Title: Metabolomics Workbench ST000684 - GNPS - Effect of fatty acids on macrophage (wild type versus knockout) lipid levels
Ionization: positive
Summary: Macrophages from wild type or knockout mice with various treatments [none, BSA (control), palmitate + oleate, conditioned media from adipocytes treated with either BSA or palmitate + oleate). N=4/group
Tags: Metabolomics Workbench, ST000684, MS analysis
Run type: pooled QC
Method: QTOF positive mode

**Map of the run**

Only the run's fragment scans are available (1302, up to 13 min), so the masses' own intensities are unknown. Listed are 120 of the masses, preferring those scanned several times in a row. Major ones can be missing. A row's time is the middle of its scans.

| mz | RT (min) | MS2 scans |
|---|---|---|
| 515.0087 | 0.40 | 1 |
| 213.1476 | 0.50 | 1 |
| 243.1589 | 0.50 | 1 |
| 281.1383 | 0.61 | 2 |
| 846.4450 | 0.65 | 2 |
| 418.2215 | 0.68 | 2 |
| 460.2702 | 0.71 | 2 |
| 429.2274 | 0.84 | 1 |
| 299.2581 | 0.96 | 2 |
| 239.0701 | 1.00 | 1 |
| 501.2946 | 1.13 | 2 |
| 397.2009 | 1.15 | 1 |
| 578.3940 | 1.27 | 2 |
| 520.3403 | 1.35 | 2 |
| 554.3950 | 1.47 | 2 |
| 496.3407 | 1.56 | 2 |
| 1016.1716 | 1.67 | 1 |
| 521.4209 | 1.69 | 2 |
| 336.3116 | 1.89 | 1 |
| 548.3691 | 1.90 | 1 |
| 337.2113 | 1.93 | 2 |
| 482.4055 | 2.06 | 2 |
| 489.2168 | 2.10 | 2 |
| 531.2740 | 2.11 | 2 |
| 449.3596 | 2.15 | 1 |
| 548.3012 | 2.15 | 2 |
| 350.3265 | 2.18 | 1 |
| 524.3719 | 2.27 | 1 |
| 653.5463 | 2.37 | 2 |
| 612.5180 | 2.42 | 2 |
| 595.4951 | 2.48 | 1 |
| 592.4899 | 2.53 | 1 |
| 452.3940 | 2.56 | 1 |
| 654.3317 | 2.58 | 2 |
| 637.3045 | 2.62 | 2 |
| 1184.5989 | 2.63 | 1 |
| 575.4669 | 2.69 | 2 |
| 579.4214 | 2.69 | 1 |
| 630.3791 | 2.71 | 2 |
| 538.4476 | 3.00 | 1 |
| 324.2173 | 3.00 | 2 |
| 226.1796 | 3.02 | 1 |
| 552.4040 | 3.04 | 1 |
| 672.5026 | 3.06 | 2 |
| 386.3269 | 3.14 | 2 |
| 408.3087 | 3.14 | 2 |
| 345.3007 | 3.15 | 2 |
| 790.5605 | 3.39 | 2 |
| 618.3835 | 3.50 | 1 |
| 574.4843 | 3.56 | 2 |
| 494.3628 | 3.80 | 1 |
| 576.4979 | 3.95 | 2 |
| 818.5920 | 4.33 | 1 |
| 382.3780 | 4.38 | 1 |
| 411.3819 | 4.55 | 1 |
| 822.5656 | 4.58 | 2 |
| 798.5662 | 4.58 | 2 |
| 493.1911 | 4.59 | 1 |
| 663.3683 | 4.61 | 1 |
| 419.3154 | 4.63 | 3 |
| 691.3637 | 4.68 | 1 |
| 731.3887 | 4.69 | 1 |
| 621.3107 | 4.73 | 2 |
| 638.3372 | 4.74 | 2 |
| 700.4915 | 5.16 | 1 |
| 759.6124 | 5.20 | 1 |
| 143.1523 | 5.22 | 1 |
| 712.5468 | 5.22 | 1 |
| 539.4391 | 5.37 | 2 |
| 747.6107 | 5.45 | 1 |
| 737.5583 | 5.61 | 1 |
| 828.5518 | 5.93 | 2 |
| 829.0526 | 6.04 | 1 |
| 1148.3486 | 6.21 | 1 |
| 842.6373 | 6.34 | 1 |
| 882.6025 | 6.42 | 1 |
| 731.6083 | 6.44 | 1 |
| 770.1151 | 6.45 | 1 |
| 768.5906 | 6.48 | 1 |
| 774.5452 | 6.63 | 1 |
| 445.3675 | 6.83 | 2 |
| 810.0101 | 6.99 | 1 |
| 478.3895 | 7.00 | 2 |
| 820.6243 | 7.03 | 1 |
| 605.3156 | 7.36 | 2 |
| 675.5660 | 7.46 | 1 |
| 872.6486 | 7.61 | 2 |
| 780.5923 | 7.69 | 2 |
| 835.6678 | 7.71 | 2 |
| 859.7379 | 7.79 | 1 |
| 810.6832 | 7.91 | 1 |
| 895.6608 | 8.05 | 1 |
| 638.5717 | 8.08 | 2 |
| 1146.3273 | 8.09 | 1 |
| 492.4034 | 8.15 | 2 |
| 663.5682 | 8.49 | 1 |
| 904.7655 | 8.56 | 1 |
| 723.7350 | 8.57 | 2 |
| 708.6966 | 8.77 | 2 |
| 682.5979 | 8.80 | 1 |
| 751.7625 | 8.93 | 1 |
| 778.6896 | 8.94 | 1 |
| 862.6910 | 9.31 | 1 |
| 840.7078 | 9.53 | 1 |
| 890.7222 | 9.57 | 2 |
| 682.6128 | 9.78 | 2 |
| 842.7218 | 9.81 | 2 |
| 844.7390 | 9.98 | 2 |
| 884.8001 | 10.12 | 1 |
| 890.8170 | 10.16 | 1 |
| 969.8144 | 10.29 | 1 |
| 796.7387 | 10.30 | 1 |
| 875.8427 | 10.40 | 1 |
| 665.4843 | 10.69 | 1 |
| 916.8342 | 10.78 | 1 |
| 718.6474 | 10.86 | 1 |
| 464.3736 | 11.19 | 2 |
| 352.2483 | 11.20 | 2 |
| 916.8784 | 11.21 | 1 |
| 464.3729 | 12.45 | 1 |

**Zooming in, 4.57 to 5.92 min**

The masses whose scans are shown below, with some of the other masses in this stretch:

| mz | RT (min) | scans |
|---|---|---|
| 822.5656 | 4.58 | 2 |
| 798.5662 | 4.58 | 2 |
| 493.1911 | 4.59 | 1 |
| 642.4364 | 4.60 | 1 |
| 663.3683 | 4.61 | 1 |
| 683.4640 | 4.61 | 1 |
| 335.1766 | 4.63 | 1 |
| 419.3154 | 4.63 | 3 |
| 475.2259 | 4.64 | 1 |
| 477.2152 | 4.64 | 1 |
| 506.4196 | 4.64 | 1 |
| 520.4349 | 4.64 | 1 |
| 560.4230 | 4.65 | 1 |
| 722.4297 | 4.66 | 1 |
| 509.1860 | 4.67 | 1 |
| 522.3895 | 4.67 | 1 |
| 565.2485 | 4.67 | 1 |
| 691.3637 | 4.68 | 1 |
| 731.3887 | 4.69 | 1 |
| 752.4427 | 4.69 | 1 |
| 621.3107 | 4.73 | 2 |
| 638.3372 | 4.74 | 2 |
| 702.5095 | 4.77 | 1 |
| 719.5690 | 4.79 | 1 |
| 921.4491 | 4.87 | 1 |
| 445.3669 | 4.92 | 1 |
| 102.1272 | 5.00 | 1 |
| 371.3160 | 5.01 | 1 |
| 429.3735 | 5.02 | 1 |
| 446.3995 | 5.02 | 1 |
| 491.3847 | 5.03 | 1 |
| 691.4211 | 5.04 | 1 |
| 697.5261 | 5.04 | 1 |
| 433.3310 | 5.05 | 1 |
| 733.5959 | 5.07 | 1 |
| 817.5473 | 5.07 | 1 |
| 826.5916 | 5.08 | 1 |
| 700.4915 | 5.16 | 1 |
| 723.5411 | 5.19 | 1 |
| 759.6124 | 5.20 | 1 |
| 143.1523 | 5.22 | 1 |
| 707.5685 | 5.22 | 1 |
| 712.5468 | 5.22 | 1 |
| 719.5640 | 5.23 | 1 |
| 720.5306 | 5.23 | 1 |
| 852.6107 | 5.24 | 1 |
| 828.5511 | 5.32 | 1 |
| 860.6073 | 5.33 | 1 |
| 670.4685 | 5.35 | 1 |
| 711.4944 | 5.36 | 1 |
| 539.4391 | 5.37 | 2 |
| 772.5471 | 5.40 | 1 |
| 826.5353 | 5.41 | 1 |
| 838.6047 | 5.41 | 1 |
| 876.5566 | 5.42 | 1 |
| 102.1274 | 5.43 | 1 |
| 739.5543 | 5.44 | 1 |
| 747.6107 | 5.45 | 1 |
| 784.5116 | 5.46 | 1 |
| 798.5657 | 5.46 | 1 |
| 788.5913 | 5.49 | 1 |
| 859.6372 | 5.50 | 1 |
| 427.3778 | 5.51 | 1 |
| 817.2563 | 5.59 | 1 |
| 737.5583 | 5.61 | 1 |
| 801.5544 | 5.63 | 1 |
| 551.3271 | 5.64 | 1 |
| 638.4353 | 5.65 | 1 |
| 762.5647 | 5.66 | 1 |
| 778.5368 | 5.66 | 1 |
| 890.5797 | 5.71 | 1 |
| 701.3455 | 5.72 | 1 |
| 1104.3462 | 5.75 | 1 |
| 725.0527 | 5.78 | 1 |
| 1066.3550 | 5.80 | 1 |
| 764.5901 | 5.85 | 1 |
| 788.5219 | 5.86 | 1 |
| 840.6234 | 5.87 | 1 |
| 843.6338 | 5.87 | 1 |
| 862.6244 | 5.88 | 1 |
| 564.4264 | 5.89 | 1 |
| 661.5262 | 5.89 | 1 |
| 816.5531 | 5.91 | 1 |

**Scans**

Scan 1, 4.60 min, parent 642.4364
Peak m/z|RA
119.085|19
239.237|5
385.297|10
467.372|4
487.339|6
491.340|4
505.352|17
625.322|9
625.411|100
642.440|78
Mass differences fit NH3 to 625.411. Formula candidates: C38H60NO7+ 0.88. Under C38H60NO7+: peaks explained: 625.411 C38H57O7+, 505.352 C30H49O6+, 487.339 C30H47O5+, 239.237 C16H31O+, 119.085 C9H11+.

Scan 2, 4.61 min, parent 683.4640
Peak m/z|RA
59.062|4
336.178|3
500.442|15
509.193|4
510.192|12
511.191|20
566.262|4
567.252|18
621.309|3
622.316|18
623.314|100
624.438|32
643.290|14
Ion formula probably C38H68O8P+. Another ion of the same compound would help confirm this.

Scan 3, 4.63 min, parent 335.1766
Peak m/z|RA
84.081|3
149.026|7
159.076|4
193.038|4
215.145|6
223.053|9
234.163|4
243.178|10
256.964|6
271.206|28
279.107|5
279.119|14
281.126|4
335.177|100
By mass alone: 84.081 C5H10N+.

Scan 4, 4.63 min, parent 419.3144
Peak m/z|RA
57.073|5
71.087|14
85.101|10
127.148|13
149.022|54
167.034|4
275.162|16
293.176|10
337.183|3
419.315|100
Formula candidates: C26H43O4+ 0.52. The first would be C26H42O4 as [M+H]+. Under C26H43O4+: fragments: 275.162 C17H23O3+, 167.034 C8H7O4+, 149.022 C8H5O3+, 127.148 C9H19+, 85.101 C6H13+. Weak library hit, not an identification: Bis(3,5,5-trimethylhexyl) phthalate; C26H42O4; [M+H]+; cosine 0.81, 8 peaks.

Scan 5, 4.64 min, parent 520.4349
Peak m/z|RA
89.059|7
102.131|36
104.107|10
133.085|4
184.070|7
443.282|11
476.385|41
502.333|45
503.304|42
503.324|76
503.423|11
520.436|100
By mass alone: 104.107 C5H14NO+, 89.059 C4H9O2+.

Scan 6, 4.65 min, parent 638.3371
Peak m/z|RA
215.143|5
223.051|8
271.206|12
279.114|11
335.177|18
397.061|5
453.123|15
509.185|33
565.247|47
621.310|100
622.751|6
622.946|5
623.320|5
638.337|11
Ion formula probably C33H54NO7P2+.
Ranked candidates for C33H50O7P2 [M+NH4]+:
CC(C)(C)c1ccc(OP2OCC3(CO2)COP(=O)(Oc2ccc(C(C)(C)C)cc2C(C)(C)C)OC3)c(C(C)(C)C)c1, p=0.39
not listed, p=0.61
Peak formulas, by exact mass:
m/z 215.143 C15H19O+
m/z 223.051 C11H12O3P+
m/z 271.206 C19H27O+
m/z 279.114 C15H20O3P+
m/z 397.061 C17H19O7P2+
m/z 453.123 C21H27O7P2+
m/z 509.185 C25H35O7P2+
m/z 565.247 C29H43O7P2+ loss of C4H11N
m/z 621.310 C33H51O7P2+ loss of NH3
m/z 638.337 C33H54NO7P2+ precursor

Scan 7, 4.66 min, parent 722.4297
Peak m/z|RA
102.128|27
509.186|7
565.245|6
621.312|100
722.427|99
Formula candidates: C35H64NO14+ 0.11.

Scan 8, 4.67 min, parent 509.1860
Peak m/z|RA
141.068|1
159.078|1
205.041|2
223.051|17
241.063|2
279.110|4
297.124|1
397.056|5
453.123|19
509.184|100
Likely metal adduct ion.

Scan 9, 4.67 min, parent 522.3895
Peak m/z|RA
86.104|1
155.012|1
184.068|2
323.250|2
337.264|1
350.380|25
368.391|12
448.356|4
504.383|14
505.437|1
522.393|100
Ion formula probably C27H57NO6P+. This scan alone may not settle the call.

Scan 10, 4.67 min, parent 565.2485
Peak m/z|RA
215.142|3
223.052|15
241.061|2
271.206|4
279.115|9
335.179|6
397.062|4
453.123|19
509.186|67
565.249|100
Ion formula probably C29H43O7P2+.
Peak formulas, by exact mass:
m/z 215.142 C15H19O+
m/z 223.052 C11H12O3P+
m/z 271.206 C19H27O+
m/z 335.179 C26H23+
m/z 453.123 C21H27O7P2+
m/z 509.186 C25H35O7P2+ loss of C4H8
m/z 565.249 C29H43O7P2+ precursor

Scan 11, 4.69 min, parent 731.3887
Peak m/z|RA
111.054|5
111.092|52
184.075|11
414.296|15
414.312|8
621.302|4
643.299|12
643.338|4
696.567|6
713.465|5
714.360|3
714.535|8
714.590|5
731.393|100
By mass alone: 111.092 C6H11N2+, 111.054 C5H7N2O+. Formula candidates: C42H55N2O9+ 0.08.

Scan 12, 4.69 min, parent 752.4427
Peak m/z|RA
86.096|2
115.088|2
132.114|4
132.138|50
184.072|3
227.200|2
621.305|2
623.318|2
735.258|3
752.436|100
By mass alone: 132.138 C7H18NO+, 132.114 C5H14N3O+.

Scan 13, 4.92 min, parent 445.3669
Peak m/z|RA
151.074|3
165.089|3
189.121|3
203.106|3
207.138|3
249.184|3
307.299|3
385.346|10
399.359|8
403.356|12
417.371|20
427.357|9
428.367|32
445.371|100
Mass differences fit H2O to 427.357, CO to 417.371, C2H2O to 403.356, C2H4O2 to 385.346.

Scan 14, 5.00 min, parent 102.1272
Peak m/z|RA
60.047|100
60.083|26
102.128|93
Ion formula probably C6H16N+.

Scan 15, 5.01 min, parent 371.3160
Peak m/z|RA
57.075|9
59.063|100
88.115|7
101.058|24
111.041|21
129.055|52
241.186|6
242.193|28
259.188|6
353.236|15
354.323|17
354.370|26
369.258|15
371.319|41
The ion is C22H43O4+. This scan alone may not settle the call.

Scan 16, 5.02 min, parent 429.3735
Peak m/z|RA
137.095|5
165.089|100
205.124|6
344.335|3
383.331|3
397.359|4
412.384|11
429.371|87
Ion formula probably C29H49O2+. The call may need more than this one scan.

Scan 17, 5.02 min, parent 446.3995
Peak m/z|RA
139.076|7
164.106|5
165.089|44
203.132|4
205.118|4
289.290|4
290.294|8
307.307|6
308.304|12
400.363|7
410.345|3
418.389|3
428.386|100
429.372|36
Mass differences fit NH3 to 429.372, H2O to 428.386.

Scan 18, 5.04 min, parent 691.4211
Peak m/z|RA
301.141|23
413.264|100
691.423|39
Ion formula probably C40H60NaO8+. This scan alone may not settle the call.
Peak formulas, by exact mass:
m/z 301.141 C16H22NaO4+
m/z 413.264 C24H38NaO4+
m/z 691.423 C40H60NaO8+ precursor

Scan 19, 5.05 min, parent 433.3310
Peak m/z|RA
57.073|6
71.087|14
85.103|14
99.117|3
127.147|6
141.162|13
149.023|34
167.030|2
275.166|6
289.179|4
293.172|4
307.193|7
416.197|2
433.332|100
The ion is C27H45O4+. This scan alone may not settle the call.

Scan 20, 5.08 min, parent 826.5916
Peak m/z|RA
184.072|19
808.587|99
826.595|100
Tentatively the lipid PC 38:4;O (C46H84NO9P, [M+H]+). This scan alone may not settle the call.
Peak formulas, by exact mass:
m/z 184.072 C5H15NO4P+
m/z 808.587 C46H83NO8P+ loss of H2O
m/z 826.595 C46H85NO9P+ precursor

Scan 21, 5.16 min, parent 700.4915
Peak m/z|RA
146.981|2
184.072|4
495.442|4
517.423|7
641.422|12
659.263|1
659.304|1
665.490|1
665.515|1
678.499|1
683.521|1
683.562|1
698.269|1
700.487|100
Ion formula probably C36H72NNaO8P+. Class: Glycerophospholipids. This scan alone may not settle the call.
Peak formulas, by exact mass:
m/z 146.981 C2H5NaO4P+
m/z 495.442 C31H59O4+
m/z 700.487 C36H72NNaO8P+ precursor

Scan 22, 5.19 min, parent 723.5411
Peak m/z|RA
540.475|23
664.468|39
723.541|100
Tentatively the lipid SM 34:2;O2 (C39H77N2O6P, [M+Na]+).
Peak formulas, by exact mass:
m/z 664.468 C36H68NNaO6P+ loss of C3H9N
m/z 723.541 C39H77N2NaO6P+ precursor

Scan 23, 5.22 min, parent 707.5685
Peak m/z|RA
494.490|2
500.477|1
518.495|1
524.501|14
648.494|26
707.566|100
Mass differences fit C3H9N to 648.494. Formula candidates: C38H80N2O7P+ 0.18.

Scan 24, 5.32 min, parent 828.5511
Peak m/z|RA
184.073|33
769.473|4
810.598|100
Ion formula probably C48H79NO8P+.

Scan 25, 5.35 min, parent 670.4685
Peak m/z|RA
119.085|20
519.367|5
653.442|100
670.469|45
Ion C40H64NO7+, likely [M+NH4]+ of C40H60O7; structure open.
Peak formulas, by exact mass:
m/z 119.085 C9H11+
m/z 519.367 C31H51O6+
m/z 653.442 C40H61O7+ loss of NH3
m/z 670.469 C40H64NO7+ precursor

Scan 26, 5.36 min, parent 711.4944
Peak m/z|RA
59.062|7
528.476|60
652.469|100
Ion formula probably C42H67N2O7+. Another ion of the same compound would help confirm this.
Peak formulas, by exact mass:
m/z 528.476 C35H62NO2+
m/z 652.469 C41H64O6+•

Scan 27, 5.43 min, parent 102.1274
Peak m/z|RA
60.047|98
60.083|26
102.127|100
Ion formula probably C6H16N+. May be an in-source fragment.

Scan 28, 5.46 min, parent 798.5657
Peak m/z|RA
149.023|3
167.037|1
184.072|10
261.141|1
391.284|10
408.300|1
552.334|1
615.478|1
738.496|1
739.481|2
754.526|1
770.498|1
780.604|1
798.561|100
Probably PC 36:4;O, C44H80NO9P, as [M+H]+.
Peak formulas, by exact mass:
m/z 149.023 C8H5O3+
m/z 184.072 C5H15NO4P+
m/z 391.284 C24H39O4+
m/z 615.478 C42H63O3+
m/z 798.561 C44H81NO9P+ precursor

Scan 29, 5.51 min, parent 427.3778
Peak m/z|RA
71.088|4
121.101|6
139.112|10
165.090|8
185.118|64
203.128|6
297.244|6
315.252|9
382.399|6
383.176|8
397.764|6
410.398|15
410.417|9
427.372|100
By mass alone: 139.112 C9H15O+, 121.101 C9H13+. Formula candidates: C26H51O4+ 0.41.

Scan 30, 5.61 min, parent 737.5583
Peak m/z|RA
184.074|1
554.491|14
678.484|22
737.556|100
Ion C40H79N2NaO6P+, likely [M+Na]+ of C40H79N2O6P; structure open.
Peak formulas, by exact mass:
m/z 678.484 C37H70NNaO6P+ loss of C3H9N
m/z 737.556 C40H79N2NaO6P+ precursor

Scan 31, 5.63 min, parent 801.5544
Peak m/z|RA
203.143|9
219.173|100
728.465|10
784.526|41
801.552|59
Tentatively Irganox 3114, CC(C)(C)c1cc(Cn2c(=O)n(Cc3cc(C(C)(C)C)c(O)c(C(C)(C)C)c3)c(=O)n(Cc3cc(C(C)(C)C)c(O)c(C(C)(C)C)c3)c2=O)cc(C(C)(C)C)c1O (C48H69N3O6, [M+NH4]+). Class: Benzene and substituted derivatives.
Ranked candidates for C48H69N3O6 [M+NH4]+:
Irganox 3114, CC(C)(C)c1cc(Cn2c(=O)n(Cc3cc(C(C)(C)C)c(O)c(C(C)(C)C)c3)c(=O)n(Cc3cc(C(C)(C)C)c(O)c(C(C)(C)C)c3)c2=O)cc(C(C)(C)C)c1O, p=0.66
not listed, p=0.34
Peak formulas, by exact mass:
m/z 203.143 C14H19O+
m/z 219.173 C15H23O+
m/z 728.465 C44H62N3O6+ loss of C4H11N
m/z 784.526 C48H70N3O6+ loss of NH3
m/z 801.552 C48H73N4O6+ precursor

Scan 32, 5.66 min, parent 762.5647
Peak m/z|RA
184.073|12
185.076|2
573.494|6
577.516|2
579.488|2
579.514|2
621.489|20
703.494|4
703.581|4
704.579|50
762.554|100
Ion formula probably C41H81NO9P+.

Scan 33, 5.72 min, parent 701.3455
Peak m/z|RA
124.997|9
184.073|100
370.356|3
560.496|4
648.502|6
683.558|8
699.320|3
Formula candidates: C38H49ClF3N4O3+ 0.40.

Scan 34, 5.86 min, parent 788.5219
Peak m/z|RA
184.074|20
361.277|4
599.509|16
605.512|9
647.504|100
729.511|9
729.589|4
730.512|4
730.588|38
Ion formula probably C45H75NO8P+.
Peak formulas, by exact mass:
m/z 605.512 C38H69O5+
m/z 647.504 C43H67O4+

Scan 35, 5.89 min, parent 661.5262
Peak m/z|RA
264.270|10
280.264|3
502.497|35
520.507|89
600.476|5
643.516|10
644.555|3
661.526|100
Probably PE-Cer 34:1;O2, C36H73N2O6P, as [M+H]+.
Peak formulas, by exact mass:
m/z 502.497 C34H64NO+
m/z 520.507 C34H66NO2+
m/z 600.476 C34H67NO5P+ loss of C2H7NO
m/z 643.516 C36H72N2O5P+ loss of H2O
m/z 661.526 C36H74N2O6P+ precursor

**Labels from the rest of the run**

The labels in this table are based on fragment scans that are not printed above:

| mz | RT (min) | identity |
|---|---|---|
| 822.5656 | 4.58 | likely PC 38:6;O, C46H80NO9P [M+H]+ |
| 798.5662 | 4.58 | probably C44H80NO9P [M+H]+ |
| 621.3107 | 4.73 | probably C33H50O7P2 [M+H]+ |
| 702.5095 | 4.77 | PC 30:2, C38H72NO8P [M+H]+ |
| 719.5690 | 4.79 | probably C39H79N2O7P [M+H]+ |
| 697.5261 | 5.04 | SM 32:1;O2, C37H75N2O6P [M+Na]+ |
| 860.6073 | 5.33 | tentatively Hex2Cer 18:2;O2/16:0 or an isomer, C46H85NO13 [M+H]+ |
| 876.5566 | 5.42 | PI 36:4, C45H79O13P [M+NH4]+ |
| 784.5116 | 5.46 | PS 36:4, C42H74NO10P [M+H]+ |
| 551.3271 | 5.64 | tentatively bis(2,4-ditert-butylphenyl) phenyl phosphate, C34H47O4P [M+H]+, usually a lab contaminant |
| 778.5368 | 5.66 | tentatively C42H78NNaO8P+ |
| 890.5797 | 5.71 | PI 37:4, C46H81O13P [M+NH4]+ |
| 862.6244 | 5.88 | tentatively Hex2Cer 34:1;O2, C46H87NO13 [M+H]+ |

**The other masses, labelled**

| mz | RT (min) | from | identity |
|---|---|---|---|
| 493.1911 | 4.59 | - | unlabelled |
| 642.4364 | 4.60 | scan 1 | unlabelled |
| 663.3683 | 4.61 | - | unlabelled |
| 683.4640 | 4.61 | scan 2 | tentatively C38H68O8P+ |
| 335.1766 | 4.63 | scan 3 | unlabelled |
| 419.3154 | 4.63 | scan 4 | unlabelled |
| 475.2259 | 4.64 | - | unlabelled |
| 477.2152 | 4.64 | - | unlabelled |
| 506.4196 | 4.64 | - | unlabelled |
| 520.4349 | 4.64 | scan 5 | unlabelled |
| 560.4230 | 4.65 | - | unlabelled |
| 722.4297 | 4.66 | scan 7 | unlabelled |
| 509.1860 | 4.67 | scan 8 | probably a metal adduct ion |
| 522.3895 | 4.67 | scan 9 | tentatively C27H57NO6P+ |
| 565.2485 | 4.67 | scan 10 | tentatively C29H43O7P2+ |
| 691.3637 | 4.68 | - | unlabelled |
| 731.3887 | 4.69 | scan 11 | unlabelled |
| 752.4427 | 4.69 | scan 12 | unlabelled |
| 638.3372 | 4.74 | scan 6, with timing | probably [M+NH4]+ of the molecule that gives 621.3107 (C33H50O7P2) |
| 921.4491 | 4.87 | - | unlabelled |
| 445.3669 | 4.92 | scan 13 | unlabelled |
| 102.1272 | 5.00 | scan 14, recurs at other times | tentatively C6H16N+ (perhaps background, or a peak's tail) |
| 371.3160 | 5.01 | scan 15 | probably C22H43O4+ |
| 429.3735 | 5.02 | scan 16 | tentatively C29H49O2+ |
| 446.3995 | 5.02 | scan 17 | unlabelled |
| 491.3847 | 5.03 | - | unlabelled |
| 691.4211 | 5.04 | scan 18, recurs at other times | tentatively C40H60NaO8+ (perhaps background, or a peak's tail) |
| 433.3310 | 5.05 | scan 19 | probably C27H45O4+ |
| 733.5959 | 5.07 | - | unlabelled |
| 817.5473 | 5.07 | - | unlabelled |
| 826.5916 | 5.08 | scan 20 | tentatively PC 38:4;O, C46H84NO9P [M+H]+ |
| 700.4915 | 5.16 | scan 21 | tentatively C36H72NNaO8P+ |
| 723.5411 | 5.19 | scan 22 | tentatively SM 34:2;O2, C39H77N2O6P [M+Na]+ |
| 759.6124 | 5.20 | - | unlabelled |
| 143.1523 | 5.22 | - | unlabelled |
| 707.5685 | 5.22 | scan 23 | unlabelled |
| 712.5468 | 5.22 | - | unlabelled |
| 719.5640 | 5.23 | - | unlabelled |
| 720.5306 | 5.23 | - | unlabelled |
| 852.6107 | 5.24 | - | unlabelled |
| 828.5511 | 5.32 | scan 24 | tentatively C48H79NO8P+ |
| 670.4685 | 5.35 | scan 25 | probably C40H60O7 [M+NH4]+ |
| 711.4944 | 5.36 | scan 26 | tentatively C42H67N2O7+ |
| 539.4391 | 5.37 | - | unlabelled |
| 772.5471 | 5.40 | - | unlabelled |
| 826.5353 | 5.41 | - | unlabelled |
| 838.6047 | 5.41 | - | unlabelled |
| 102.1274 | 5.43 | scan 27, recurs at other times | tentatively C6H16N+ (perhaps background, or a peak's tail) |
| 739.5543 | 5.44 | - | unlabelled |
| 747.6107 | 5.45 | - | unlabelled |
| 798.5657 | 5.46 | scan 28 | likely PC 36:4;O, C44H80NO9P [M+H]+ |
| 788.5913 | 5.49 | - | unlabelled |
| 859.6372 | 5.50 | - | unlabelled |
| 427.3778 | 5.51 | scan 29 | unlabelled |
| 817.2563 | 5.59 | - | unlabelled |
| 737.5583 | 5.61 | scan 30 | probably C40H79N2O6P [M+Na]+ |
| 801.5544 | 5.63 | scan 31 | tentatively Irganox 3114, C48H69N3O6 [M+NH4]+, usually a lab contaminant |
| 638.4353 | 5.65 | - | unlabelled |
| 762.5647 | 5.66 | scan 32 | tentatively C41H81NO9P+ |
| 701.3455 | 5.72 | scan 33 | unlabelled |
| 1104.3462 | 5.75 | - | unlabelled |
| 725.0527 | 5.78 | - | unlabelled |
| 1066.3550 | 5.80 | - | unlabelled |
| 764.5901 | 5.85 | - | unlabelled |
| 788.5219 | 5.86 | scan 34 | tentatively C45H75NO8P+ |
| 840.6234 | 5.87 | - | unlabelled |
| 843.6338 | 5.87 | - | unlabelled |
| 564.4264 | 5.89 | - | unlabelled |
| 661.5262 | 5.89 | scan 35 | likely PE-Cer 34:1;O2, C36H73N2O6P [M+H]+ |
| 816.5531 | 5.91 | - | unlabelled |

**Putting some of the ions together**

- At 4.73 min, 2 masses probably come from one molecule, C33H50O7P2: 621.3107 [M+H]+ and 638.3372 [M+NH4]+.